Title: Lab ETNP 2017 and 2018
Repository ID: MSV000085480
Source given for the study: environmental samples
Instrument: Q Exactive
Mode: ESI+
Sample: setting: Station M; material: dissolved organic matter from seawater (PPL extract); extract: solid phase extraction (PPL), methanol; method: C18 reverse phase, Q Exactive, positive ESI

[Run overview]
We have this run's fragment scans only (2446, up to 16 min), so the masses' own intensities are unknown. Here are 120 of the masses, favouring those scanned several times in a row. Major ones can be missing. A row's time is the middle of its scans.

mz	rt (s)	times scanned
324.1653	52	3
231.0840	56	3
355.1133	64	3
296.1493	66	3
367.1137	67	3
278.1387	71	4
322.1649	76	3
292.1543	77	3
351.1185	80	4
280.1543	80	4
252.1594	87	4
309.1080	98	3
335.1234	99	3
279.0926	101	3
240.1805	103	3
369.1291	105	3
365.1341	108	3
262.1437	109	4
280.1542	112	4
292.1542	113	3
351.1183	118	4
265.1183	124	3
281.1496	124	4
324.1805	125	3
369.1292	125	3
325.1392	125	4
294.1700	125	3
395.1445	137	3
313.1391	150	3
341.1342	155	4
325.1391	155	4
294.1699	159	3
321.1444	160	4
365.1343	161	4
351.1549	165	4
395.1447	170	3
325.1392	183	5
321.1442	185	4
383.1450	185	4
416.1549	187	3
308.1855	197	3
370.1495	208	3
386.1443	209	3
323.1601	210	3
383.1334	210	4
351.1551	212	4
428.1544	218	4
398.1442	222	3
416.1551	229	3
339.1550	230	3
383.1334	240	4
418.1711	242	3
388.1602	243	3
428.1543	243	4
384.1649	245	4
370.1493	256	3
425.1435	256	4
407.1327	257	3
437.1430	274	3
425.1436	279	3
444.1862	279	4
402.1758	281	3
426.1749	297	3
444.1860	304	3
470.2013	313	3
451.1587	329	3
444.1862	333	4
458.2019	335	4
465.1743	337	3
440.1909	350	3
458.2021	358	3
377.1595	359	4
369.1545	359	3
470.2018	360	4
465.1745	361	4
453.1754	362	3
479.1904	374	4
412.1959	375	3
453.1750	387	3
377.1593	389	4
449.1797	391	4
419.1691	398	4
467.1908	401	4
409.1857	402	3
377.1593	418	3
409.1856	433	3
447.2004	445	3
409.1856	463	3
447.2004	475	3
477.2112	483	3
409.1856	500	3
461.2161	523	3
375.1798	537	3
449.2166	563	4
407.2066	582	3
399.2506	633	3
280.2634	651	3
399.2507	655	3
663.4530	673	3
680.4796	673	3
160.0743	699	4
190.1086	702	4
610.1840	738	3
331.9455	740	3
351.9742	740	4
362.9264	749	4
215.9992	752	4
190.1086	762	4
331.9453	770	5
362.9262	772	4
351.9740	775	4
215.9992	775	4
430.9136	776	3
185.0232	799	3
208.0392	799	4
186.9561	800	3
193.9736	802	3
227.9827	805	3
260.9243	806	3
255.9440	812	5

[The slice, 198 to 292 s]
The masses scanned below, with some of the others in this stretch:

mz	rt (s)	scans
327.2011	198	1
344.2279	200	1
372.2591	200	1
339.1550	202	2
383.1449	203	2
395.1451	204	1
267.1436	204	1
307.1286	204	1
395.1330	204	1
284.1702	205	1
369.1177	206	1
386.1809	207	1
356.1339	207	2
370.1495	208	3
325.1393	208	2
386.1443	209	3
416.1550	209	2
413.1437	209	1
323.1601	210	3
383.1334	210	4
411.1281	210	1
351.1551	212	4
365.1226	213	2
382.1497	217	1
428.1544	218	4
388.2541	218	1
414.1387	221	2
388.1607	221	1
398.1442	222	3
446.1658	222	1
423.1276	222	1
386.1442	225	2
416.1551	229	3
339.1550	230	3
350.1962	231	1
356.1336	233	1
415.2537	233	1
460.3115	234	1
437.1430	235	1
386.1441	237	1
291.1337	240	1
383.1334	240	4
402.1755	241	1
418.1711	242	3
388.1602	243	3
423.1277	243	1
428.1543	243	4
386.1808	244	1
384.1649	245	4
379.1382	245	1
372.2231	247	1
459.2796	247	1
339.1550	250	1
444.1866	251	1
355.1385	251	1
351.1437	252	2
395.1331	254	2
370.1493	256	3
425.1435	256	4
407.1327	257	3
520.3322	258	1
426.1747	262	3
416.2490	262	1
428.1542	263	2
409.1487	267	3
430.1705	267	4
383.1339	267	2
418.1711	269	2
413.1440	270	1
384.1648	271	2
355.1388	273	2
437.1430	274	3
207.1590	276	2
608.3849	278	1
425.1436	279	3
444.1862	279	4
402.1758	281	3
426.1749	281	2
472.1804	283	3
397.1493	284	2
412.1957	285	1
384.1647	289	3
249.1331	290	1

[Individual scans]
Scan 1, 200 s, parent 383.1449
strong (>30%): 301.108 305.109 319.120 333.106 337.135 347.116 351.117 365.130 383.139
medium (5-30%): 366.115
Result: Not annotated.

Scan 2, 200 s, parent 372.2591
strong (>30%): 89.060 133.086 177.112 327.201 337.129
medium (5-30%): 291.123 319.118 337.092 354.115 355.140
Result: C16H38NO8+; most likely C16H34O8 as [M+NH4]+. No structure assigned. This scan alone may not settle the call. (p = 0.84).
Assigned peaks: 327.201 C14H31O8+ loss of C2H7N | 177.112 C8H17O4+ | 133.086 C6H13O3+ | 89.060 C4H9O2+

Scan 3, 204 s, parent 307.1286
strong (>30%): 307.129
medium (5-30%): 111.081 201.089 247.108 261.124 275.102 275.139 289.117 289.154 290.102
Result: Best ion formula, uncertain: C15H19N2O5+. May be an in-source fragment.

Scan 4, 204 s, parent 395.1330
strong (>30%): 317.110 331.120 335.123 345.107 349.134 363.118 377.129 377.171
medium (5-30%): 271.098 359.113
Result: No confident match or formula.

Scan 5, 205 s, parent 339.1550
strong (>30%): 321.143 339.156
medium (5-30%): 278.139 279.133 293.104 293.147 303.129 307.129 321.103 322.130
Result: Composition C16H23N2O6+; not identified further. (p = 0.94).
Chance of each structure for C16H22N2O6 [M+H]+: Pyriferine b, C=C1CCC(OC)C(=O)C1=C(O)C1(C)NC(=O)CCC(N)C(=O)O1 0.13 | other 0.87
Assigned peaks: 339.156 C16H23N2O6+ precursor | 307.129 C15H19N2O5+ loss of CH4O | 279.133 C14H19N2O4+ loss of C2H4O2 | 278.139 C15H20NO4+ loss of CH3NO2

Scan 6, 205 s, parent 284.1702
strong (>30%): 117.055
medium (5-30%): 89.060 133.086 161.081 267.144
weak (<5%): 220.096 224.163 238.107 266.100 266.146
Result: Tentatively COC(=O)COCCOCCOCCOCCO (C11H22O7, [M+NH4]+). (p = 0.67).
Chance of each structure for C11H22O7 [M+NH4]+: COC(=O)COCCOCCOCCOCCO 0.67 | other 0.33
Assigned peaks: 267.144 C11H23O7+ loss of NH3 | 133.086 C6H13O3+ | 117.055 C5H9O3+ | 89.060 C4H9O2+

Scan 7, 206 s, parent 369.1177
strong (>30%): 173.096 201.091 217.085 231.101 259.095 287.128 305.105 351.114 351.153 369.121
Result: Best ion formula, uncertain: C17H21O9+.

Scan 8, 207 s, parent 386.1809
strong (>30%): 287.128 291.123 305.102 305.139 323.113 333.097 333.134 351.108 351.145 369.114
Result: C18H28NO8+; most likely C18H24O8 as [M+NH4]+. No structure assigned. (p = 0.95).
Assigned peaks: 351.145 C18H23O7+ loss of H2O + NH3 | 333.134 C18H21O6+ loss of 2 H2O + NH3 | 323.113 C16H19O7+ | 305.139 C17H21O5+ | 305.102 C16H17O6+ | 291.123 C16H19O5+ | 287.128 C17H19O4+

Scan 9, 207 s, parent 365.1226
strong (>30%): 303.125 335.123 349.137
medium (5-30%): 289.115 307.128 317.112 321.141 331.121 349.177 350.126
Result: Best ion formula, uncertain: C18H21O8+. Some main peaks are unassigned, so the spectrum may be mixed.

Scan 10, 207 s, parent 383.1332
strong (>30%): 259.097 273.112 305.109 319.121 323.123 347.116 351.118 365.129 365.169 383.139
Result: No annotation.

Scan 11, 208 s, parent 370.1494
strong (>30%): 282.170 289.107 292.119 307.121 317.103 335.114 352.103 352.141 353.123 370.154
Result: Composition C17H24NO8+; not identified further.

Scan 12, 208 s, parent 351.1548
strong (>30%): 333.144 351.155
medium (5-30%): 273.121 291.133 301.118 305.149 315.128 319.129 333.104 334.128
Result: Best ion formula, uncertain: C17H23N2O6+. (p = 0.85).
Assigned peaks: 351.155 C17H23N2O6+ precursor | 334.128 C17H20NO6+ loss of NH3 | 333.144 C17H21N2O5+ loss of H2O | 319.129 C16H19N2O5+ loss of CH4O | 305.149 C16H21N2O4+ loss of CH2O2 | 301.118 C16H17N2O4+ | 291.133 C15H19N2O4+ loss of C2H4O2 | 273.121 C12H19NO6+•

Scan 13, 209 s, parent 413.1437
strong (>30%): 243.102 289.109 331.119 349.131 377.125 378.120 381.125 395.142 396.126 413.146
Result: Composition C19H25O10+; not identified further. This scan alone may not settle the call.

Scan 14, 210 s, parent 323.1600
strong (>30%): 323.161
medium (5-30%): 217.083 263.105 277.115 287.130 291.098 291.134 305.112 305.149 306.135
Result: Best ion formula, uncertain: C16H23N2O5+. (p = 0.81).
Assigned peaks: 323.161 C16H23N2O5+ precursor | 305.149 C16H21N2O4+ loss of H2O | 291.134 C15H19N2O4+ loss of CH4O

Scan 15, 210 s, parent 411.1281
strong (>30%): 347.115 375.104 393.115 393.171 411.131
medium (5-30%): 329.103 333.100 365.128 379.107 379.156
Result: Composition C19H23O10+; not identified further. This scan alone may not settle the call.

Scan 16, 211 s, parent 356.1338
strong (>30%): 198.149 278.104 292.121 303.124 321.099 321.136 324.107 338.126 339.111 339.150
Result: Composition C16H22NO8+; not identified further. This scan alone may not settle the call.

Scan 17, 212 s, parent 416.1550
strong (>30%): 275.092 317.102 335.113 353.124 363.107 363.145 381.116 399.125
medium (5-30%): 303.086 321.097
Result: C18H26NO10+; most likely C18H22O10 as [M+NH4]+. No structure assigned. (p = 0.95).
Assigned peaks: 363.107 C18H19O8+ loss of 2 H2O + NH3 | 353.124 C17H21O8+ loss of CH5NO2 | 335.113 C17H19O7+ | 321.097 C16H17O7+ | 317.102 C17H17O6+ | 303.086 C16H15O6+ | 275.092 C15H15O5+

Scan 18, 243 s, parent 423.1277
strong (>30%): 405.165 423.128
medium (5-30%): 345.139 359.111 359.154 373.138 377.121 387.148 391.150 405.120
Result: Best ion formula, uncertain: C20H23O10+. This scan alone may not settle the call.

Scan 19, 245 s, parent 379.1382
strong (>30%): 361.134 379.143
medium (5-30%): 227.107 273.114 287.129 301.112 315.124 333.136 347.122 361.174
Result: No confident match or formula.

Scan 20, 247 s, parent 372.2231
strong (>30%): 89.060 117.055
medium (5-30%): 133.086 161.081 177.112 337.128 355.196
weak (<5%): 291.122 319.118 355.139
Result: Tentatively COC(=O)COCCOCCOCCOCCOCCOCCO or a related isomer (C15H30O9, [M+NH4]+). (p = 0.52).
Chance of each structure for C15H30O9 [M+NH4]+: COC(=O)COCCOCCOCCOCCOCCOCCO 0.17 | O=C(O)CCOCCOCCOCCOCCOCCOCCO 0.04 | other 0.79
Assigned peaks: 355.196 C15H31O9+ loss of NH3 | 177.112 C8H17O4+ | 161.081 C7H13O4+ | 133.086 C6H13O3+ | 117.055 C5H9O3+ | 89.060 C4H9O2+

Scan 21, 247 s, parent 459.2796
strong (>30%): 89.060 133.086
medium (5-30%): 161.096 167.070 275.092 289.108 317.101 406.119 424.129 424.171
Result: Tentatively decaethylene glycol, OCCOCCOCCOCCOCCOCCOCCOCCOCCOCCO (C20H42O11, [M+H]+). (p = 0.63).
Chance of each structure for C20H42O11 [M+H]+: decaethylene glycol, OCCOCCOCCOCCOCCOCCOCCOCCOCCOCCO 0.63 | CCOC(O)COCCOCCOCCOCCOCCOCCOCCOCCO 0.04 | other 0.33
Assigned peaks: 167.070 C9H11O3+ | 161.096 C11H13O+ | 133.086 C6H13O3+ | 89.060 C4H9O2+

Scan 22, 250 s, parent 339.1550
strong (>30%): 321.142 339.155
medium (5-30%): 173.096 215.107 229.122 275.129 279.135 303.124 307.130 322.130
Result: Probably not a sample metabolite as such: calcium adduct ion, CaC16H29NO2S+. (p = 0.51)

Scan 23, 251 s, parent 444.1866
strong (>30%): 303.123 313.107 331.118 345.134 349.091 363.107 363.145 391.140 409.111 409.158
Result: C20H30NO10+; most likely C20H26O10 as [M+NH4]+. No structure assigned. (p = 0.91).
Assigned peaks: 363.145 C19H23O7+ | 363.107 C18H19O8+ | 349.091 C17H17O8+ | 345.134 C19H21O6+ | 331.118 C18H19O6+ | 313.107 C18H17O5+ | 303.123 C17H19O5+

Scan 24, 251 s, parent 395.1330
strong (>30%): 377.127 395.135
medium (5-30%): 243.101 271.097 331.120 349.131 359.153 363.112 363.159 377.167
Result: C19H23O9+; most likely C19H22O9 as [M+H]+. No structure assigned.

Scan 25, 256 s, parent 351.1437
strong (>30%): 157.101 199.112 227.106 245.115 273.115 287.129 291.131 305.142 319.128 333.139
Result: Precursor loses CH2O2 + H2O to 287.129. Fragments with one fitting formula: 157.101 C12H13+.

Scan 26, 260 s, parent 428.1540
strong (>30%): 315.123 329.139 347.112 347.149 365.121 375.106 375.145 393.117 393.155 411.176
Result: C19H26NO10+; most likely C19H22O10 as [M+NH4]+. No structure assigned.

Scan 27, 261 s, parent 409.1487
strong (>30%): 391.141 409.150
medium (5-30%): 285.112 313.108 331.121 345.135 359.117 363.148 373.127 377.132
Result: C20H25O9+; most likely C20H24O9 as [M+H]+. No structure assigned. (p = 0.91).
Assigned peaks: 409.150 C20H25O9+ precursor | 373.127 C20H21O7+ loss of 2 H2O | 313.108 C18H17O5+ | 285.112 C17H17O4+

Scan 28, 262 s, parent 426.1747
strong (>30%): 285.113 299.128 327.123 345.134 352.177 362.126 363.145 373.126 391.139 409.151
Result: Composition C20H28NO9+; not identified further.

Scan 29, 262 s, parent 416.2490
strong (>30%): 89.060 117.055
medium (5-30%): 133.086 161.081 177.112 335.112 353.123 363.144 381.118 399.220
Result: Tentatively COC(=O)COCCOCCOCCOCCOCCOCCOCCO or a related isomer (C17H34O10, [M+NH4]+). (p = 0.52).
Chance of each structure for C17H34O10 [M+NH4]+: COC(=O)COCCOCCOCCOCCOCCOCCOCCO 0.38 | other 0.62
Assigned peaks: 177.112 C8H17O4+ | 161.081 C7H13O4+ | 133.086 C6H13O3+ | 117.055 C5H9O3+ | 89.060 C4H9O2+

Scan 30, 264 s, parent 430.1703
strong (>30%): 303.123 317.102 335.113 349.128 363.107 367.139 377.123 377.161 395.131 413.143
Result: C19H28NO10+; most likely C19H24O10 as [M+NH4]+. No structure assigned. (p = 0.97).
Assigned peaks: 377.123 C19H21O8+ loss of 2 H2O + NH3 | 367.139 C18H23O8+ loss of CH5NO2 | 363.107 C18H19O8+ | 349.128 C18H21O7+ | 335.113 C17H19O7+ | 317.102 C17H17O6+ | 303.123 C17H19O5+

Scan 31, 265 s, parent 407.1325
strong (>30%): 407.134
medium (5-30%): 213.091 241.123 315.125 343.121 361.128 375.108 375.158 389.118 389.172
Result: Best ion formula, uncertain: C20H23O9+. Another ion of the same compound would help confirm this.

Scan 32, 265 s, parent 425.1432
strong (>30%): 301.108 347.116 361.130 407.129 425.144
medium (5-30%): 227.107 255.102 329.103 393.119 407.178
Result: C20H25O10+; most likely C20H24O10 as [M+H]+. No structure assigned. (p = 0.86).
Assigned peaks: 425.144 C20H25O10+ precursor | 329.103 C18H17O6+ | 301.108 C17H17O5+ | 255.102 C16H15O3+ | 227.107 C15H15O2+

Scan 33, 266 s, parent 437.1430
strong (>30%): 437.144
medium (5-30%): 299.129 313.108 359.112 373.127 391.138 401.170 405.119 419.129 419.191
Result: Best ion formula, uncertain: C19H26NaO10+. Another ion of the same compound would help confirm this.

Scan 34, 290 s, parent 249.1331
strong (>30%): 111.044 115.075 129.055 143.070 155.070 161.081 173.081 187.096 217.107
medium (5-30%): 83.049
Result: C11H21O6+; most likely C11H20O6 as [M+H]+. No structure assigned. (p = 0.99).
Chance of each structure for C11H20O6 [M+H]+: 6-O-[2-(2-hydroxyethoxy)ethyl] 1-O-methyl hexanedioate, COC(=O)CCCCC(=O)OCCOCCO (in silico) 0.13 | O=C(O)CCCCCC(=O)OCCOCCO (in silico) 0.04 | other 0.83
Assigned peaks: 217.107 C10H17O5+ loss of CH4O | 187.096 C9H15O4+ loss of C2H6O2 | 173.081 C8H13O4+ loss of C3H8O2 | 161.081 C7H13O4+ loss of C4H8O2 | 155.070 C8H11O3+ | 143.070 C7H11O3+ | 129.055 C6H9O3+ | 115.075 C6H11O2+ | 111.044 C6H7O2+ | 83.049 C5H7O+

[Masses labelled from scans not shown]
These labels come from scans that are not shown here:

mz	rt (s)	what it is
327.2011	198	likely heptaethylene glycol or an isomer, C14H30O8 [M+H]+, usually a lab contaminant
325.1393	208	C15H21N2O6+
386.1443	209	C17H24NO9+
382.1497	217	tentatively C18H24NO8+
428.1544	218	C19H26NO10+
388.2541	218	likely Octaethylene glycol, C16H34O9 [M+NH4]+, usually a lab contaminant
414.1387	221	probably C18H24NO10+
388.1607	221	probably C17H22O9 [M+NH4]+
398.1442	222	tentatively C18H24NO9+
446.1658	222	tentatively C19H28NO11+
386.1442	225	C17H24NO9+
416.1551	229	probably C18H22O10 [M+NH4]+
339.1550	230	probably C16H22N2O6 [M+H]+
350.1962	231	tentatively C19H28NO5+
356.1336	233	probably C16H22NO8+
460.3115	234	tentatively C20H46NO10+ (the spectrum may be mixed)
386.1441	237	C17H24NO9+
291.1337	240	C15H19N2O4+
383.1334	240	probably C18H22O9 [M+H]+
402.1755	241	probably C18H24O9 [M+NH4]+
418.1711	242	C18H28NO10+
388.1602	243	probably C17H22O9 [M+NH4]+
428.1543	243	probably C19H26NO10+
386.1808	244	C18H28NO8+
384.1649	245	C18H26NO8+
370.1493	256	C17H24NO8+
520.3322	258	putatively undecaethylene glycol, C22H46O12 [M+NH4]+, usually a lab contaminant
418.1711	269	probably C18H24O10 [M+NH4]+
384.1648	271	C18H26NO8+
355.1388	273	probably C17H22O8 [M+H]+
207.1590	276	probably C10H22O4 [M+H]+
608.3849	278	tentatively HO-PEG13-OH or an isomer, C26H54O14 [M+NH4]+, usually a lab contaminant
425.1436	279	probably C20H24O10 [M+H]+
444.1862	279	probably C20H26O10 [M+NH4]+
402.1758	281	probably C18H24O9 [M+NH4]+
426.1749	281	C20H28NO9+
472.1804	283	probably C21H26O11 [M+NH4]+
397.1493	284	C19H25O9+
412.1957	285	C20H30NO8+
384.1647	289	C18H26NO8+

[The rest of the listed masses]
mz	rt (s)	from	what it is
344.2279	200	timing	probably [M+NH4]+ of the molecule that gives 327.2011 (likely heptaethylene glycol or an isomer), usually a lab contaminant
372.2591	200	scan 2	probably C16H34O8 [M+NH4]+
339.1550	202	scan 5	C16H23N2O6+
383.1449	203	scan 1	no label
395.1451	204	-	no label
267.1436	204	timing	probably [M+H]+ of the molecule that gives 284.1702 (tentatively COC(=O)COCCOCCOCCOCCO), usually a lab contaminant
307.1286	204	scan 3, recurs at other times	tentatively C15H19N2O5+ (perhaps background, or a peak's tail)
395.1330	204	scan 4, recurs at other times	no label (perhaps background, or a peak's tail)
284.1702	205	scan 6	tentatively COC(=O)COCCOCCOCCOCCO, C11H22O7 [M+NH4]+, usually a lab contaminant
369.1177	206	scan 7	tentatively C17H21O9+
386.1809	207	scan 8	probably C18H24O8 [M+NH4]+
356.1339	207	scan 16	probably C16H22NO8+
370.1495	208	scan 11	probably C17H24NO8+
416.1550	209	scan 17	probably C18H22O10 [M+NH4]+
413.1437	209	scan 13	probably C19H25O10+
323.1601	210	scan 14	tentatively C16H23N2O5+
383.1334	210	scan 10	no label
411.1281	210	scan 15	probably C19H23O10+
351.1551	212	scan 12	tentatively C17H23N2O6+
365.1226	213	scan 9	tentatively C18H21O8+ (the spectrum may be mixed)
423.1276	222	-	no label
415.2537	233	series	likely an ethoxylated polymer, one of a series with steps of C2H4O
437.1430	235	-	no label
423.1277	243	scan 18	tentatively C20H23O10+
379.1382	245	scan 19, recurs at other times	no label (perhaps background, or a peak's tail)
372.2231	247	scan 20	tentatively COC(=O)COCCOCCOCCOCCOCCOCCO or an isomer, C15H30O9 [M+NH4]+, usually a lab contaminant
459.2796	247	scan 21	tentatively decaethylene glycol, C20H42O11 [M+H]+, usually a lab contaminant
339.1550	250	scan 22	probably a calcium adduct ion
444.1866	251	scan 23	probably C20H26O10 [M+NH4]+
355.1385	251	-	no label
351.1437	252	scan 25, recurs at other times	no label (perhaps background, or a peak's tail)
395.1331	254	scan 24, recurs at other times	probably C19H22O9 [M+H]+ (perhaps background, or a peak's tail)
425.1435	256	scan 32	probably C20H24O10 [M+H]+
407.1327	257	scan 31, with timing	probably [M+H-H2O]+ of the molecule that gives 425.1435 (C20H24O10)
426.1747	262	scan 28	probably C20H28NO9+
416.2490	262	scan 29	tentatively COC(=O)COCCOCCOCCOCCOCCOCCOCCO or an isomer, C17H34O10 [M+NH4]+, usually a lab contaminant
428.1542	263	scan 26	probably C19H22O10 [M+NH4]+
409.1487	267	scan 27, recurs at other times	probably C20H24O9 [M+H]+ (perhaps background, or a peak's tail)
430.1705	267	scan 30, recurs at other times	probably C19H24O10 [M+NH4]+ (perhaps background, or a peak's tail)
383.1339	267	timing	probably [M+H-H2O]+ of the molecule that gives 418.1711 (C18H24O10)
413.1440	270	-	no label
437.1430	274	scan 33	tentatively C19H26NaO10+
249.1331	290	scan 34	probably C11H20O6 [M+H]+

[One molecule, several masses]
- At 198 s, 2 masses probably come from one molecule, likely heptaethylene glycol or an isomer (C14H30O8), usually a lab contaminant: 327.2011 [M+H]+ and 344.2279 [M+NH4]+.
- At 205 s, 2 masses probably come from one molecule, tentatively COC(=O)COCCOCCOCCOCCO (C11H22O7), usually a lab contaminant: 284.1702 [M+NH4]+ and 267.1436 [M+H]+.
- At 256 s, 2 masses probably come from one molecule, C20H24O10: 425.1435 [M+H]+ and 407.1327 [M+H-H2O]+.
- At 269 s, 2 masses probably come from one molecule, C18H24O10: 418.1711 [M+NH4]+ and 383.1339 [M+H-H2O]+.